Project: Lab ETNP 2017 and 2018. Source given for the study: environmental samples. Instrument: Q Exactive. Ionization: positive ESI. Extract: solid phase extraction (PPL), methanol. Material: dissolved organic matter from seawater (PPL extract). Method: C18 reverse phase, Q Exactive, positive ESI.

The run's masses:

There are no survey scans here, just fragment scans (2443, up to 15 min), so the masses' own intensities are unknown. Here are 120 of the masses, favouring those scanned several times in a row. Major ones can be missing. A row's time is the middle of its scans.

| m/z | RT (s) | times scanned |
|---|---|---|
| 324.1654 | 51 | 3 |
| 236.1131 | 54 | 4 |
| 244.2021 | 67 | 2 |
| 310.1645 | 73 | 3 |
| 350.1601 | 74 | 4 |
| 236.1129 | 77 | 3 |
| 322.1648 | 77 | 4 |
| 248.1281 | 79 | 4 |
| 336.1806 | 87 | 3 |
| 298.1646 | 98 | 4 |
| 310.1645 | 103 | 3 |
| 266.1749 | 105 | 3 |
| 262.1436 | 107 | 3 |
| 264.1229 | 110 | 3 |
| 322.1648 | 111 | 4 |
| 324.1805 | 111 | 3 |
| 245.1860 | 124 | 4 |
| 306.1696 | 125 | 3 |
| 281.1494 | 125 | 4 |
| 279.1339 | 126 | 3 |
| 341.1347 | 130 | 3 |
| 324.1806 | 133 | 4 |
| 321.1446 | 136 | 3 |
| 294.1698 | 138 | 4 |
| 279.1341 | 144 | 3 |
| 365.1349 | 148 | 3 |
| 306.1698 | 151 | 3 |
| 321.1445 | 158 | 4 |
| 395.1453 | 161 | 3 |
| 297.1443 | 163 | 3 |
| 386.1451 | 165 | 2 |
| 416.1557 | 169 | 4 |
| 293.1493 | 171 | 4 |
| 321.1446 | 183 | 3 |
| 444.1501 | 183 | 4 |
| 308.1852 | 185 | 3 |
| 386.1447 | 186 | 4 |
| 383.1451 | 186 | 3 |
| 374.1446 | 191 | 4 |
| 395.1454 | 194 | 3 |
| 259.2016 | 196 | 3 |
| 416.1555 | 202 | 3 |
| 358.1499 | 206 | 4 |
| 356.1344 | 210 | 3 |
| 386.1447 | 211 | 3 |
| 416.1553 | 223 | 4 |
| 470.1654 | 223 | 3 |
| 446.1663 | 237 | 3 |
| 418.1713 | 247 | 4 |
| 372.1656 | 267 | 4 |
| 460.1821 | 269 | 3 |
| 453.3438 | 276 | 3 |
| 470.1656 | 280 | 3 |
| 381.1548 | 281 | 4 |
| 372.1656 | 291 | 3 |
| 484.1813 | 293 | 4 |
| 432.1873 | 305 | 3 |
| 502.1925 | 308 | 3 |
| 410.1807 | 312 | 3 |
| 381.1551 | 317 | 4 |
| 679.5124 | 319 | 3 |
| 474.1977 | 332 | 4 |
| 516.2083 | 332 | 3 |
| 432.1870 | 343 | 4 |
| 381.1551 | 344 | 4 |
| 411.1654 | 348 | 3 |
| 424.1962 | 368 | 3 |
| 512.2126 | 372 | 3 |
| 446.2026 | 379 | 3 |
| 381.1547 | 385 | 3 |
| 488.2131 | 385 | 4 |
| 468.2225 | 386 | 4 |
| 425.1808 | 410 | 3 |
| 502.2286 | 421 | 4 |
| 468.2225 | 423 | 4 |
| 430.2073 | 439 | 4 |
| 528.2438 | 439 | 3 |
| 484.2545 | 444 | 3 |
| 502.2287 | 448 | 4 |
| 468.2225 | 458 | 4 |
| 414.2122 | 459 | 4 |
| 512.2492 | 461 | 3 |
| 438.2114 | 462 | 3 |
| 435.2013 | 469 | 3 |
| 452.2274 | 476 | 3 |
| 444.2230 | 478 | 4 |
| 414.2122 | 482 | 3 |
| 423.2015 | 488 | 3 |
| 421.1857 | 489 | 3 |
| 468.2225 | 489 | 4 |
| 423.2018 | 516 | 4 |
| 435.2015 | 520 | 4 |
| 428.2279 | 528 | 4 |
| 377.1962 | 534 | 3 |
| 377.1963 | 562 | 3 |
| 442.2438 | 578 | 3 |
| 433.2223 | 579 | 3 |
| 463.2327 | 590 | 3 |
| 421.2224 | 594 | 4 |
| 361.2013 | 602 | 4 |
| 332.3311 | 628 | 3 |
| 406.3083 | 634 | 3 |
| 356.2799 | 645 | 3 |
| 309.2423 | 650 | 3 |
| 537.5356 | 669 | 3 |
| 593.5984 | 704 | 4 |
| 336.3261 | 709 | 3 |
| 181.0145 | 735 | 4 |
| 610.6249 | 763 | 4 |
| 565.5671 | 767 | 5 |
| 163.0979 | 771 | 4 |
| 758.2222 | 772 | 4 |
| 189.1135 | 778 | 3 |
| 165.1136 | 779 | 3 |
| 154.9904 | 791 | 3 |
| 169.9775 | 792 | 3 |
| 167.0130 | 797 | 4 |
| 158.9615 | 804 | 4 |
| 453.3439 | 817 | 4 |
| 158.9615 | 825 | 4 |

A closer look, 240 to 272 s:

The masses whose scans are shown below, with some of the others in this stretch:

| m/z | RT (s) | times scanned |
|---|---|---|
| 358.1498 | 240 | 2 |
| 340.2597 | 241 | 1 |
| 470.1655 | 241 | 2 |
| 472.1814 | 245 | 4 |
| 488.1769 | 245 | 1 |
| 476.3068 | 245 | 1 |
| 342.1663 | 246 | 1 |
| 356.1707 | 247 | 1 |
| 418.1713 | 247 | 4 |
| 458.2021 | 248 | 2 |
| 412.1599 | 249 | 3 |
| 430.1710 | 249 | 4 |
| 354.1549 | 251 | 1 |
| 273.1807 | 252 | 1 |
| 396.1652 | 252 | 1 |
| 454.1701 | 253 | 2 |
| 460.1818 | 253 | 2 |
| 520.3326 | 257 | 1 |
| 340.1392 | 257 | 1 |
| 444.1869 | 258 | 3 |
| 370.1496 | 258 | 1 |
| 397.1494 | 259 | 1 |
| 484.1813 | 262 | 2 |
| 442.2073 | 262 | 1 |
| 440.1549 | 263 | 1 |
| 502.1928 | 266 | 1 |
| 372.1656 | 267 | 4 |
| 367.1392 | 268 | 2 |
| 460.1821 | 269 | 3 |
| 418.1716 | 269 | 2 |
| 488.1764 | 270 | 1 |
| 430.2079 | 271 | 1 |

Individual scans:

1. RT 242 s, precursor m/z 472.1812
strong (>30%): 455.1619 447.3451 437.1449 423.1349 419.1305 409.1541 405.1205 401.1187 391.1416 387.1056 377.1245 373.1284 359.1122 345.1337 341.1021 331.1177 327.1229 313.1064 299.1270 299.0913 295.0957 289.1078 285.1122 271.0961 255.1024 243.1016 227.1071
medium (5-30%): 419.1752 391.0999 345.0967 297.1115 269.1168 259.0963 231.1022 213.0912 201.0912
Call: Likely formula C21H26O11 ([M+NH4]+, ion C21H30NO11+).
Peaks: 201.0912 C13H13O2+ | 213.0912 C14H13O2+ | 227.1071 C15H15O2+ | 231.1022 C14H15O3+ | 243.1016 C15H15O3+ | 255.1024 C16H15O3+ | 259.0963 C15H15O4+ | 289.1078 C16H17O5+ (C5H13NO6 lost) | 295.0957 C18H15O4+ | 297.1115 C18H17O4+ | 299.1270 C18H19O4+ | 313.1064 C18H17O5+ | 327.1229 C19H19O5+ | 331.1177 C18H19O6+ | 341.1021 C19H17O6+ | 345.0967 C18H17O7+ | 345.1337 C19H21O6+ | 359.1122 C19H19O7+ | 373.1284 C20H21O7+ | 377.1245 C19H21O8+ | 437.1449 C21H25O10+ (H2O + NH3 lost)

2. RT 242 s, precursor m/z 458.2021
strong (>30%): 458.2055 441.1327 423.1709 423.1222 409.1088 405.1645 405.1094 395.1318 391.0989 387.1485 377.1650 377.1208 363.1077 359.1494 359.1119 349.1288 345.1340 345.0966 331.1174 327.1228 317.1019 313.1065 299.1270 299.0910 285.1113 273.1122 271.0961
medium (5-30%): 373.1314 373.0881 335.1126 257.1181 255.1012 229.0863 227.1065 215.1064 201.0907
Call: Best ion formula, uncertain: C21H32NO10+.

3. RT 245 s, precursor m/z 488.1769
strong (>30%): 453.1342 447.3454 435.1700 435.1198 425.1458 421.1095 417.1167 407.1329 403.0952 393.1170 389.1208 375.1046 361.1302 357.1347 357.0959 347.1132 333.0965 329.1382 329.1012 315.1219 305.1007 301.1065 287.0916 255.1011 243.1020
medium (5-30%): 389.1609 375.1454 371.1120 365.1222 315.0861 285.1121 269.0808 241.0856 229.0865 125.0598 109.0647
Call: Likely formula C21H26O12 ([M+NH4]+, ion C21H30NO12+).
Peaks: 109.0647 C7H9O+ | 125.0598 C7H9O2+ | 229.0865 C14H13O3+ | 241.0856 C15H13O3+ | 243.1020 C15H15O3+ | 255.1011 C16H15O3+ | 315.1219 C18H19O5+ | 329.1012 C18H17O6+ | 329.1382 C19H21O5+ | 347.1132 C18H19O7+ | 357.0959 C19H17O7+ | 357.1347 C20H21O6+ | 365.1222 C18H21O8+ (C3H9NO4 lost) | 371.1120 C20H19O7+ | 375.1454 C20H23O7+ | 393.1170 C19H21O9+ | 407.1329 C20H23O9+ | 417.1167 C21H21O9+ | 425.1458 C20H25O10+ (CH5NO2 lost)

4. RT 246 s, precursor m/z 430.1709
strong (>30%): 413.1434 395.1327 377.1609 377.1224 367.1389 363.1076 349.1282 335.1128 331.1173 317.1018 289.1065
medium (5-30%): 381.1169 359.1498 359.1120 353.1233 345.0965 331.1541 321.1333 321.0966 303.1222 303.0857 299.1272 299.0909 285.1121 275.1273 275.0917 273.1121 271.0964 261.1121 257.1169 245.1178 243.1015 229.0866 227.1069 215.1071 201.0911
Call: Likely formula C19H24O10 ([M+NH4]+, ion C19H28NO10+).
Peaks: 201.0911 C13H13O2+ | 215.1071 C14H15O2+ | 227.1069 C15H15O2+ | 229.0866 C14H13O3+ | 245.1178 C15H17O3+ (C4H11NO7 lost) | 257.1169 C16H17O3+ | 261.1121 C15H17O4+ (C4H11NO6 lost) | 271.0964 C16H15O4+ | 273.1121 C16H17O4+ | 275.1273 C16H19O4+ (C3H9NO6 lost) | 285.1121 C17H17O4+ | 289.1065 C16H17O5+ | 299.0909 C17H15O5+ | 299.1272 C18H19O4+ | 303.0857 C16H15O6+ | 303.1222 C17H19O5+ | 317.1018 C17H17O6+ | 321.0966 C16H17O7+ | 321.1333 C17H21O6+ (C2H7NO4 lost) | 331.1173 C18H19O6+ | 335.1128 C17H19O7+ | 345.0965 C18H17O7+ | 349.1282 C18H21O7+ | 353.1233 C17H21O8+ (C2H7NO2 lost) | 359.1120 C19H19O7+ | 363.1076 C18H19O8+ | 367.1389 C18H23O8+ (CH5NO2 lost) | 377.1224 C19H21O8+ (2 H2O + NH3 lost) | 381.1169 C18H21O9+ | 395.1327 C19H23O9+ (H2O + NH3 lost) | 413.1434 C19H25O10+ (NH3 lost)

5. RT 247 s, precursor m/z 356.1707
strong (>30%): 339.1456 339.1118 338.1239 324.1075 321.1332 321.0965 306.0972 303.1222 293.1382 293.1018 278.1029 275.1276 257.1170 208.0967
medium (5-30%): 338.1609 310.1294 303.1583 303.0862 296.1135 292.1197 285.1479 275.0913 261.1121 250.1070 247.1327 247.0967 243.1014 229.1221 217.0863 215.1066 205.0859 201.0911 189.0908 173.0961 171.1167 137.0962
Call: Losses from the precursor: H2O to 338.1609, H2O + NH3 to 321.1332, C2H6O to 310.1294. Fragments with one fitting formula: 137.0962 C9H13O+.

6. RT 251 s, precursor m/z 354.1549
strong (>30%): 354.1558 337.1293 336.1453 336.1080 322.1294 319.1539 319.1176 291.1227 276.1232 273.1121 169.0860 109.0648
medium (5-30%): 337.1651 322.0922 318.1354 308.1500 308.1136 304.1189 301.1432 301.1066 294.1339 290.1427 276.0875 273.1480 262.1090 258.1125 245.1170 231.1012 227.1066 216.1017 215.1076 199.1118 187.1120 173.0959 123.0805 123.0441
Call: Ion formula C17H24NO7+; adduct and structure open.
Peaks: 109.0648 C7H9O+ | 123.0441 C7H7O2+ | 123.0805 C8H11O+ | 169.0860 C9H13O3+ (C8H11NO4 lost) | 173.0959 C12H13O+ (C5H11NO6 lost) | 187.1120 C13H15O+ (C4H9NO6 lost) | 199.1118 C14H15O+ (C3H9NO6 lost) | 215.1076 C14H15O2+ (C3H9NO5 lost) | 216.1017 C13H14NO2+ (C4H10O5 lost) | 227.1066 C15H15O2+ | 231.1012 C14H15O3+ (C3H9NO4 lost) | 245.1170 C15H17O3+ (C2H7NO4 lost) | 258.1125 C15H16NO3+ | 273.1121 C16H17O4+ | 276.0875 C14H14NO5+ | 276.1232 C15H18NO4+ (C2H6O3 lost) | 291.1227 C16H19O5+ (CH5NO2 lost) | 294.1339 C15H20NO5+ (C2H4O2 lost) | 301.1066 C17H17O5+ (2 H2O + NH3 lost) | 304.1189 C16H18NO5+ | 308.1136 C15H18NO6+ (C2H6O lost) | 308.1500 C16H22NO5+ (CH2O2 lost) | 319.1176 C17H19O6+ (H2O + NH3 lost) | 322.1294 C16H20NO6+ (CH4O lost) | 336.1453 C17H22NO6+ (H2O lost) | 337.1293 C17H21O7+ (NH3 lost) | 354.1558 precursor

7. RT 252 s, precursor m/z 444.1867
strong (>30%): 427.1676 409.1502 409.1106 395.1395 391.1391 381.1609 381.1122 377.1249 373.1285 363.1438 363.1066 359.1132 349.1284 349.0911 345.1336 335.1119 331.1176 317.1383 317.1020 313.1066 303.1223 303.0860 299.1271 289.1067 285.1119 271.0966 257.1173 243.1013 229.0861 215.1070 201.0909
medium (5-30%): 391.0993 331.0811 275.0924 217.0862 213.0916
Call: Likely formula C20H26O10 ([M+NH4]+, ion C20H30NO10+).
Peaks: 201.0909 C13H13O2+ | 213.0916 C14H13O2+ | 215.1070 C14H15O2+ | 217.0862 C13H13O3+ | 229.0861 C14H13O3+ | 243.1013 C15H15O3+ | 285.1119 C17H17O4+ | 299.1271 C18H19O4+ | 303.1223 C17H19O5+ | 313.1066 C18H17O5+ | 317.1020 C17H17O6+ | 317.1383 C18H21O5+ | 331.0811 C17H15O7+ | 331.1176 C18H19O6+ | 335.1119 C17H19O7+ | 345.1336 C19H21O6+ | 349.0911 C17H17O8+ | 349.1284 C18H21O7+ | 359.1132 C19H19O7+ | 363.1066 C18H19O8+ | 363.1438 C19H23O7+ | 373.1285 C20H21O7+ | 391.1391 C20H23O8+ (2 H2O + NH3 lost) | 409.1502 C20H25O9+ (H2O + NH3 lost)

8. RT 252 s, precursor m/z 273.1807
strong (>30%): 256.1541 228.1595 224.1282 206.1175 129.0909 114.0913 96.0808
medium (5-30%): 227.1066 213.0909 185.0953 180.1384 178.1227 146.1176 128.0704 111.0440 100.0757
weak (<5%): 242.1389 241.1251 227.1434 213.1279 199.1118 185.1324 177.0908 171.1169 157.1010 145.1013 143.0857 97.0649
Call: Likely formula C13H24N2O4 ([M+H]+, ion C13H25N2O4+). Likely class: Fatty Acyls.
Peaks: 96.0808 C6H10N+ (C7H15NO4 lost) | 97.0649 C6H9O+ (C7H16N2O3 lost) | 100.0757 C5H10NO+ (C8H15NO3 lost) | 111.0440 C6H7O2+ (C7H18N2O2 lost) | 114.0913 C6H12NO+ (C7H13NO3 lost) | 128.0704 C6H10NO2+ (C7H15NO2 lost) | 129.0909 C7H13O2+ (C6H12N2O2 lost) | 146.1176 C7H16NO2+ (C6H9NO2 lost) | 178.1227 C11H16NO+ | 180.1384 C11H18NO+ (C2H7NO3 lost) | 206.1175 C12H16NO2+ | 224.1282 C12H18NO3+ | 228.1595 C12H22NO3+ (CH3NO lost) | 256.1541 C13H22NO4+ (NH3 lost)
Ranked candidates for C13H24N2O4 [M+H]+: COC(=O)CCCCCNC(=O)CCCCC(N)=O (in silico) (0.19) | other (0.81)

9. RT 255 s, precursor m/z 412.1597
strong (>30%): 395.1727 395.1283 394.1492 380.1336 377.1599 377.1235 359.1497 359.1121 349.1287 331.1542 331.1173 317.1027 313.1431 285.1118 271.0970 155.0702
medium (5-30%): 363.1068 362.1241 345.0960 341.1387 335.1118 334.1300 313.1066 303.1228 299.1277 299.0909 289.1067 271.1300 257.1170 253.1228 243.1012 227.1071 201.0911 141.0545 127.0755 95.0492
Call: Ion formula C19H26NO9+; adduct and structure open.
Peaks: 95.0492 C6H7O+ | 127.0755 C7H11O2+ | 141.0545 C7H9O3+ | 155.0702 C8H11O3+ | 201.0911 C13H13O2+ | 227.1071 C15H15O2+ (C4H11NO7 lost) | 243.1012 C15H15O3+ (C4H11NO6 lost) | 253.1228 C17H17O2+ | 257.1170 C16H17O3+ (C3H9NO6 lost) | 271.0970 C16H15O4+ | 285.1118 C17H17O4+ | 289.1067 C16H17O5+ (C3H9NO4 lost) | 299.0909 C17H15O5+ | 299.1277 C18H19O4+ | 303.1228 C17H19O5+ (C2H7NO4 lost) | 313.1066 C18H17O5+ | 317.1027 C17H17O6+ | 331.1173 C18H19O6+ | 335.1118 C17H19O7+ (C2H7NO2 lost) | 345.0960 C18H17O7+ | 349.1287 C18H21O7+ (CH5NO2 lost) | 359.1121 C19H19O7+ (2 H2O + NH3 lost) | 362.1241 C18H20NO7+ | 363.1068 C18H19O8+ | 377.1235 C19H21O8+ (H2O + NH3 lost) | 380.1336 C18H22NO8+ (CH4O lost) | 394.1492 C19H24NO8+ (H2O lost)

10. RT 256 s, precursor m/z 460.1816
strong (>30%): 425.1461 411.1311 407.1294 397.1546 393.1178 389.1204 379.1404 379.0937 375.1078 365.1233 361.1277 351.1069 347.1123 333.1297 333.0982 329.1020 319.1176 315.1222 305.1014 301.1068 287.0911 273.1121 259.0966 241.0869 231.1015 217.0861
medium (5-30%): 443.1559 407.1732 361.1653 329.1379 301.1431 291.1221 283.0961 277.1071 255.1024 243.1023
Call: Likely formula C20H26O11 ([M+NH4]+, ion C20H30NO11+).
Peaks: 217.0861 C13H13O3+ | 231.1015 C14H15O3+ | 241.0869 C15H13O3+ | 243.1023 C15H15O3+ | 277.1071 C15H17O5+ (C5H13NO6 lost) | 283.0961 C17H15O4+ | 291.1221 C16H19O5+ (C4H11NO6 lost) | 301.1068 C17H17O5+ | 301.1431 C18H21O4+ | 315.1222 C18H19O5+ | 319.1176 C17H19O6+ | 329.1020 C18H17O6+ | 329.1379 C19H21O5+ | 333.0982 C17H17O7+ | 347.1123 C18H19O7+ | 351.1069 C17H19O8+ | 361.1277 C19H21O7+ | 365.1233 C18H21O8+ | 375.1078 C19H19O8+ | 379.1404 C19H23O8+ | 393.1178 C19H21O9+ | 425.1461 C20H25O10+ (H2O + NH3 lost) | 443.1559 C20H27O11+ (NH3 lost)

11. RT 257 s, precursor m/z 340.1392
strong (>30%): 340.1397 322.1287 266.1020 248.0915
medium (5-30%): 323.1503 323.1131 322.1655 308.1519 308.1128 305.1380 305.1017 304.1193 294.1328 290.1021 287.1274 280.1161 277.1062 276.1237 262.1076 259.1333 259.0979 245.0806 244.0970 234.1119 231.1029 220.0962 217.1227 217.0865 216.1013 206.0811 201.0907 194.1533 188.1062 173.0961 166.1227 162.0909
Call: Ion formula C16H22NO7+; adduct and structure open.
Peaks: 162.0909 C10H12NO+ (C6H10O6 lost) | 166.1227 C10H16NO+ (C6H6O6 lost) | 173.0961 C12H13O+ (C4H9NO6 lost) | 188.1062 C12H14NO+ (C4H8O6 lost) | 194.1533 C12H20NO+ (C4H2O6 lost) | 201.0907 C13H13O2+ (C3H9NO5 lost) | 206.0811 C11H12NO3+ (C5H10O4 lost) | 216.1013 C13H14NO2+ (C3H8O5 lost) | 217.0865 C13H13O3+ (C3H9NO4 lost) | 217.1227 C14H17O2+ (C2H5NO5 lost) | 220.0962 C12H14NO3+ (C4H8O4 lost) | 234.1119 C13H16NO3+ (C3H6O4 lost) | 244.0970 C14H14NO3+ | 245.0806 C14H13O4+ | 248.0915 C13H14NO4+ (C3H8O3 lost) | 262.1076 C14H16NO4+ (C2H6O3 lost) | 266.1020 C13H16NO5+ (C3H6O2 lost) | 276.1237 C15H18NO4+ (CH2O2 + H2O lost) | 277.1062 C15H17O5+ (CH5NO2 lost) | 290.1021 C15H16NO5+ | 294.1328 C15H20NO5+ (CH2O2 lost) | 304.1193 C16H18NO5+ (2 H2O lost) | 305.1017 C16H17O6+ (H2O + NH3 lost) | 308.1128 C15H18NO6+ (CH4O lost) | 322.1287 C16H20NO6+ (H2O lost) | 323.1131 C16H19O7+ (NH3 lost) | 340.1397 precursor

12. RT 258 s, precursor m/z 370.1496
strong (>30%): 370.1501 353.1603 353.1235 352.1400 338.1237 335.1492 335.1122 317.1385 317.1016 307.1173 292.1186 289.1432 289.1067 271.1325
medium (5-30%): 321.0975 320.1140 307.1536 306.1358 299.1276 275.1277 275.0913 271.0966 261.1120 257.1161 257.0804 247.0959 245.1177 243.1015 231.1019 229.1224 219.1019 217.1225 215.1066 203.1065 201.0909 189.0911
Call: Ion formula C17H24NO8+; adduct and structure open.
Peaks: 189.0911 C12H13O2+ (C5H11NO6 lost) | 201.0909 C13H13O2+ (C4H11NO6 lost) | 203.1065 C13H15O2+ (C4H9NO6 lost) | 215.1066 C14H15O2+ (C3H9NO6 lost) | 217.1225 C14H17O2+ (C3H7NO6 lost) | 219.1019 C13H15O3+ (C4H9NO5 lost) | 229.1224 C15H17O2+ (C2H7NO6 lost) | 231.1019 C14H15O3+ (C3H9NO5 lost) | 243.1015 C15H15O3+ | 245.1177 C15H17O3+ (C2H7NO5 lost) | 247.0959 C14H15O4+ (C3H9NO4 lost) | 257.0804 C15H13O4+ | 261.1120 C15H17O4+ (C2H7NO4 lost) | 271.0966 C16H15O4+ | 275.0913 C15H15O5+ | 275.1277 C16H19O4+ (CH5NO4 lost) | 289.1067 C16H17O5+ | 292.1186 C15H18NO5+ (C2H6O3 lost) | 307.1173 C16H19O6+ (CH5NO2 lost) | 317.1016 C17H17O6+ (2 H2O + NH3 lost) | 320.1140 C16H18NO6+ | 321.0975 C16H17O7+ | 335.1122 C17H19O7+ (H2O + NH3 lost) | 338.1237 C16H20NO7+ (CH4O lost) | 352.1400 C17H22NO7+ (H2O lost) | 353.1235 C17H21O8+ (NH3 lost) | 370.1501 precursor

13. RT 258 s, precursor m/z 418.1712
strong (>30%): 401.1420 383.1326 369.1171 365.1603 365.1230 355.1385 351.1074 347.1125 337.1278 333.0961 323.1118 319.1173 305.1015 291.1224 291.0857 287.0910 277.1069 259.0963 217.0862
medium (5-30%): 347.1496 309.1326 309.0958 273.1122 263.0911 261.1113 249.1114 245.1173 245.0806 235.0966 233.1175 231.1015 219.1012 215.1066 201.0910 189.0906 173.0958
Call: Likely formula C18H24O10 ([M+NH4]+, ion C18H28NO10+).
Peaks: 173.0958 C12H13O+ | 189.0906 C12H13O2+ | 201.0910 C13H13O2+ | 215.1066 C14H15O2+ | 217.0862 C13H13O3+ | 219.1012 C13H15O3+ (C5H13NO7 lost) | 233.1175 C14H17O3+ (C4H11NO7 lost) | 235.0966 C13H15O4+ (C5H13NO6 lost) | 245.1173 C15H17O3+ | 249.1114 C14H17O4+ (C4H11NO6 lost) | 259.0963 C15H15O4+ | 261.1113 C15H17O4+ | 273.1122 C16H17O4+ | 277.1069 C15H17O5+ | 287.0910 C16H15O5+ | 291.0857 C15H15O6+ | 291.1224 C16H19O5+ | 305.1015 C16H17O6+ | 309.0958 C15H17O7+ | 309.1326 C16H21O6+ (C2H7NO4 lost) | 319.1173 C17H19O6+ | 323.1118 C16H19O7+ | 333.0961 C17H17O7+ | 337.1278 C17H21O7+ | 347.1125 C18H19O7+ | 351.1074 C17H19O8+ | 355.1385 C17H23O8+ (CH5NO2 lost) | 365.1230 C18H21O8+ (2 H2O + NH3 lost) | 369.1171 C17H21O9+ | 383.1326 C18H23O9+ (H2O + NH3 lost)

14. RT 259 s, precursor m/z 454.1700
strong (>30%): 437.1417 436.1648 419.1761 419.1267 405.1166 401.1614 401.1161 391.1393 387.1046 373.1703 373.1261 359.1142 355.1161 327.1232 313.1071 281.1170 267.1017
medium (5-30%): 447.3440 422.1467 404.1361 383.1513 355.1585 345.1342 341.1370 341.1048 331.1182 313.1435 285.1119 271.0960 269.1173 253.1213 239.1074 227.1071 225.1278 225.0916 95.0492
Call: Best ion formula, uncertain: C21H28NO10+. Another ion of the same compound would help confirm this.

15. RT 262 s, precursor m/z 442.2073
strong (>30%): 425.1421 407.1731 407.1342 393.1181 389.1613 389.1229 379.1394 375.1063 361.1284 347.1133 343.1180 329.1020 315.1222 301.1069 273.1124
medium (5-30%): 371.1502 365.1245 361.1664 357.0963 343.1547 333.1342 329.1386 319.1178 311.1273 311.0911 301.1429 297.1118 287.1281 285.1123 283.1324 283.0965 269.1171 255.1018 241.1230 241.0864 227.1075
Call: Likely formula C21H28O9 ([M+NH4]+, ion C21H32NO9+).

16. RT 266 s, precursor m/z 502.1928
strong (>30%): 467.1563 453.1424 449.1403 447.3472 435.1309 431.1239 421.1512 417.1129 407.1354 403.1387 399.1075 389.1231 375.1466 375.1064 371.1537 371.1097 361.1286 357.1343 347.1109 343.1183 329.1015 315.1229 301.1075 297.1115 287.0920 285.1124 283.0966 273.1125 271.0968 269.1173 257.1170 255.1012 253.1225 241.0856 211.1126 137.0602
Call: Likely formula C22H28O12 ([M+NH4]+, ion C22H32NO12+).
Peaks: 137.0602 C8H9O2+ | 211.1126 C15H15O+ | 241.0856 C15H13O3+ | 253.1225 C17H17O2+ | 255.1012 C16H15O3+ | 257.1170 C16H17O3+ | 269.1173 C17H17O3+ | 271.0968 C16H15O4+ | 273.1125 C16H17O4+ | 343.1183 C19H19O6+ | 357.1343 C20H21O6+ | 361.1286 C19H21O7+ | 371.1537 C14H27O11+ (C8H5NO lost) | 375.1064 C19H19O8+ | 389.1231 C20H21O8+ | 399.1075 C21H19O8+ | 403.1387 C21H23O8+ | 407.1354 C20H23O9+ | 467.1563 C22H27O11+ (H2O + NH3 lost)
Ranked candidates for C22H28O12 [M+NH4]+: COC(=O)C12OCC34C(CC(C(C)=O)C(C)(CC(=O)O)C3C(O)C1O)OC(=O)C(OC(C)=O)C24 (0.24) | other (0.76)

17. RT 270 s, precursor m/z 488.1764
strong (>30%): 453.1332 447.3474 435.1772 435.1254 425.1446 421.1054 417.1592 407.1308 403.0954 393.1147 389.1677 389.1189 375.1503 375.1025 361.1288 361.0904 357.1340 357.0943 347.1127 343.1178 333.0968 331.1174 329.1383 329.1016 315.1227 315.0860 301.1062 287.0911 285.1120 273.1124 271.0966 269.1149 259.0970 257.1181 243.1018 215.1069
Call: Ion formula C21H30NO12+; adduct and structure open.

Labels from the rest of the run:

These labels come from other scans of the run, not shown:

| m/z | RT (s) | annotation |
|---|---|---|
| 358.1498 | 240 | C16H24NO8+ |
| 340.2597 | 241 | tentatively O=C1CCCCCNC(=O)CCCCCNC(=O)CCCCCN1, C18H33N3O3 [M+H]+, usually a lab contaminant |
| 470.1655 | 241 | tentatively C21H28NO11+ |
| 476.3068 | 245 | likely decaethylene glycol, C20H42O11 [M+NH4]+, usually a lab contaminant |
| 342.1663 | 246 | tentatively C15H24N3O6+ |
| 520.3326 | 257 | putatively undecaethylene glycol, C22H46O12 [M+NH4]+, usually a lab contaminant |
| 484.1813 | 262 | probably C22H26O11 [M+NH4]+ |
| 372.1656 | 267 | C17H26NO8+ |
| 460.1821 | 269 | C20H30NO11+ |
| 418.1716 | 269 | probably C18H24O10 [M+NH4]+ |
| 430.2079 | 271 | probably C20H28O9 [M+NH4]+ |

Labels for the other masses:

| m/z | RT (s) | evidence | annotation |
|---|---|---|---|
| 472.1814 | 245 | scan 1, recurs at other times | probably C21H26O11 [M+NH4]+ (perhaps background, or a peak's tail) |
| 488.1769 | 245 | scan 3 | probably C21H26O12 [M+NH4]+ |
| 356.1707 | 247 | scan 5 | not assigned |
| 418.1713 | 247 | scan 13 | probably C18H24O10 [M+NH4]+ |
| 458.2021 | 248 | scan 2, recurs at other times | tentatively C21H32NO10+ (perhaps background, or a peak's tail) |
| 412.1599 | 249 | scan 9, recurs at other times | C19H26NO9+ (perhaps background, or a peak's tail) |
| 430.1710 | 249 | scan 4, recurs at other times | probably C19H24O10 [M+NH4]+ (perhaps background, or a peak's tail) |
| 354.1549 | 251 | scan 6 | C17H24NO7+ |
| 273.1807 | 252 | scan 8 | probably C13H24N2O4 [M+H]+ |
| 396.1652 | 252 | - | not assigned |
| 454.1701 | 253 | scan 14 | tentatively C21H28NO10+ |
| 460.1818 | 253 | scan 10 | probably C20H26O11 [M+NH4]+ |
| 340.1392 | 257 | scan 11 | C16H22NO7+ |
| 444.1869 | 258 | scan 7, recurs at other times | probably C20H26O10 [M+NH4]+ (perhaps background, or a peak's tail) |
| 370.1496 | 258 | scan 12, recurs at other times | C17H24NO8+ (perhaps background, or a peak's tail) |
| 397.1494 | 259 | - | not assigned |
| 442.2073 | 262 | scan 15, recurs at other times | probably C21H28O9 [M+NH4]+ (perhaps background, or a peak's tail) |
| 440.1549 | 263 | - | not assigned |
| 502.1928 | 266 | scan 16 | probably C22H28O12 [M+NH4]+ |
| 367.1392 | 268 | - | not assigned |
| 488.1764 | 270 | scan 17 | probably C21H30NO12+ |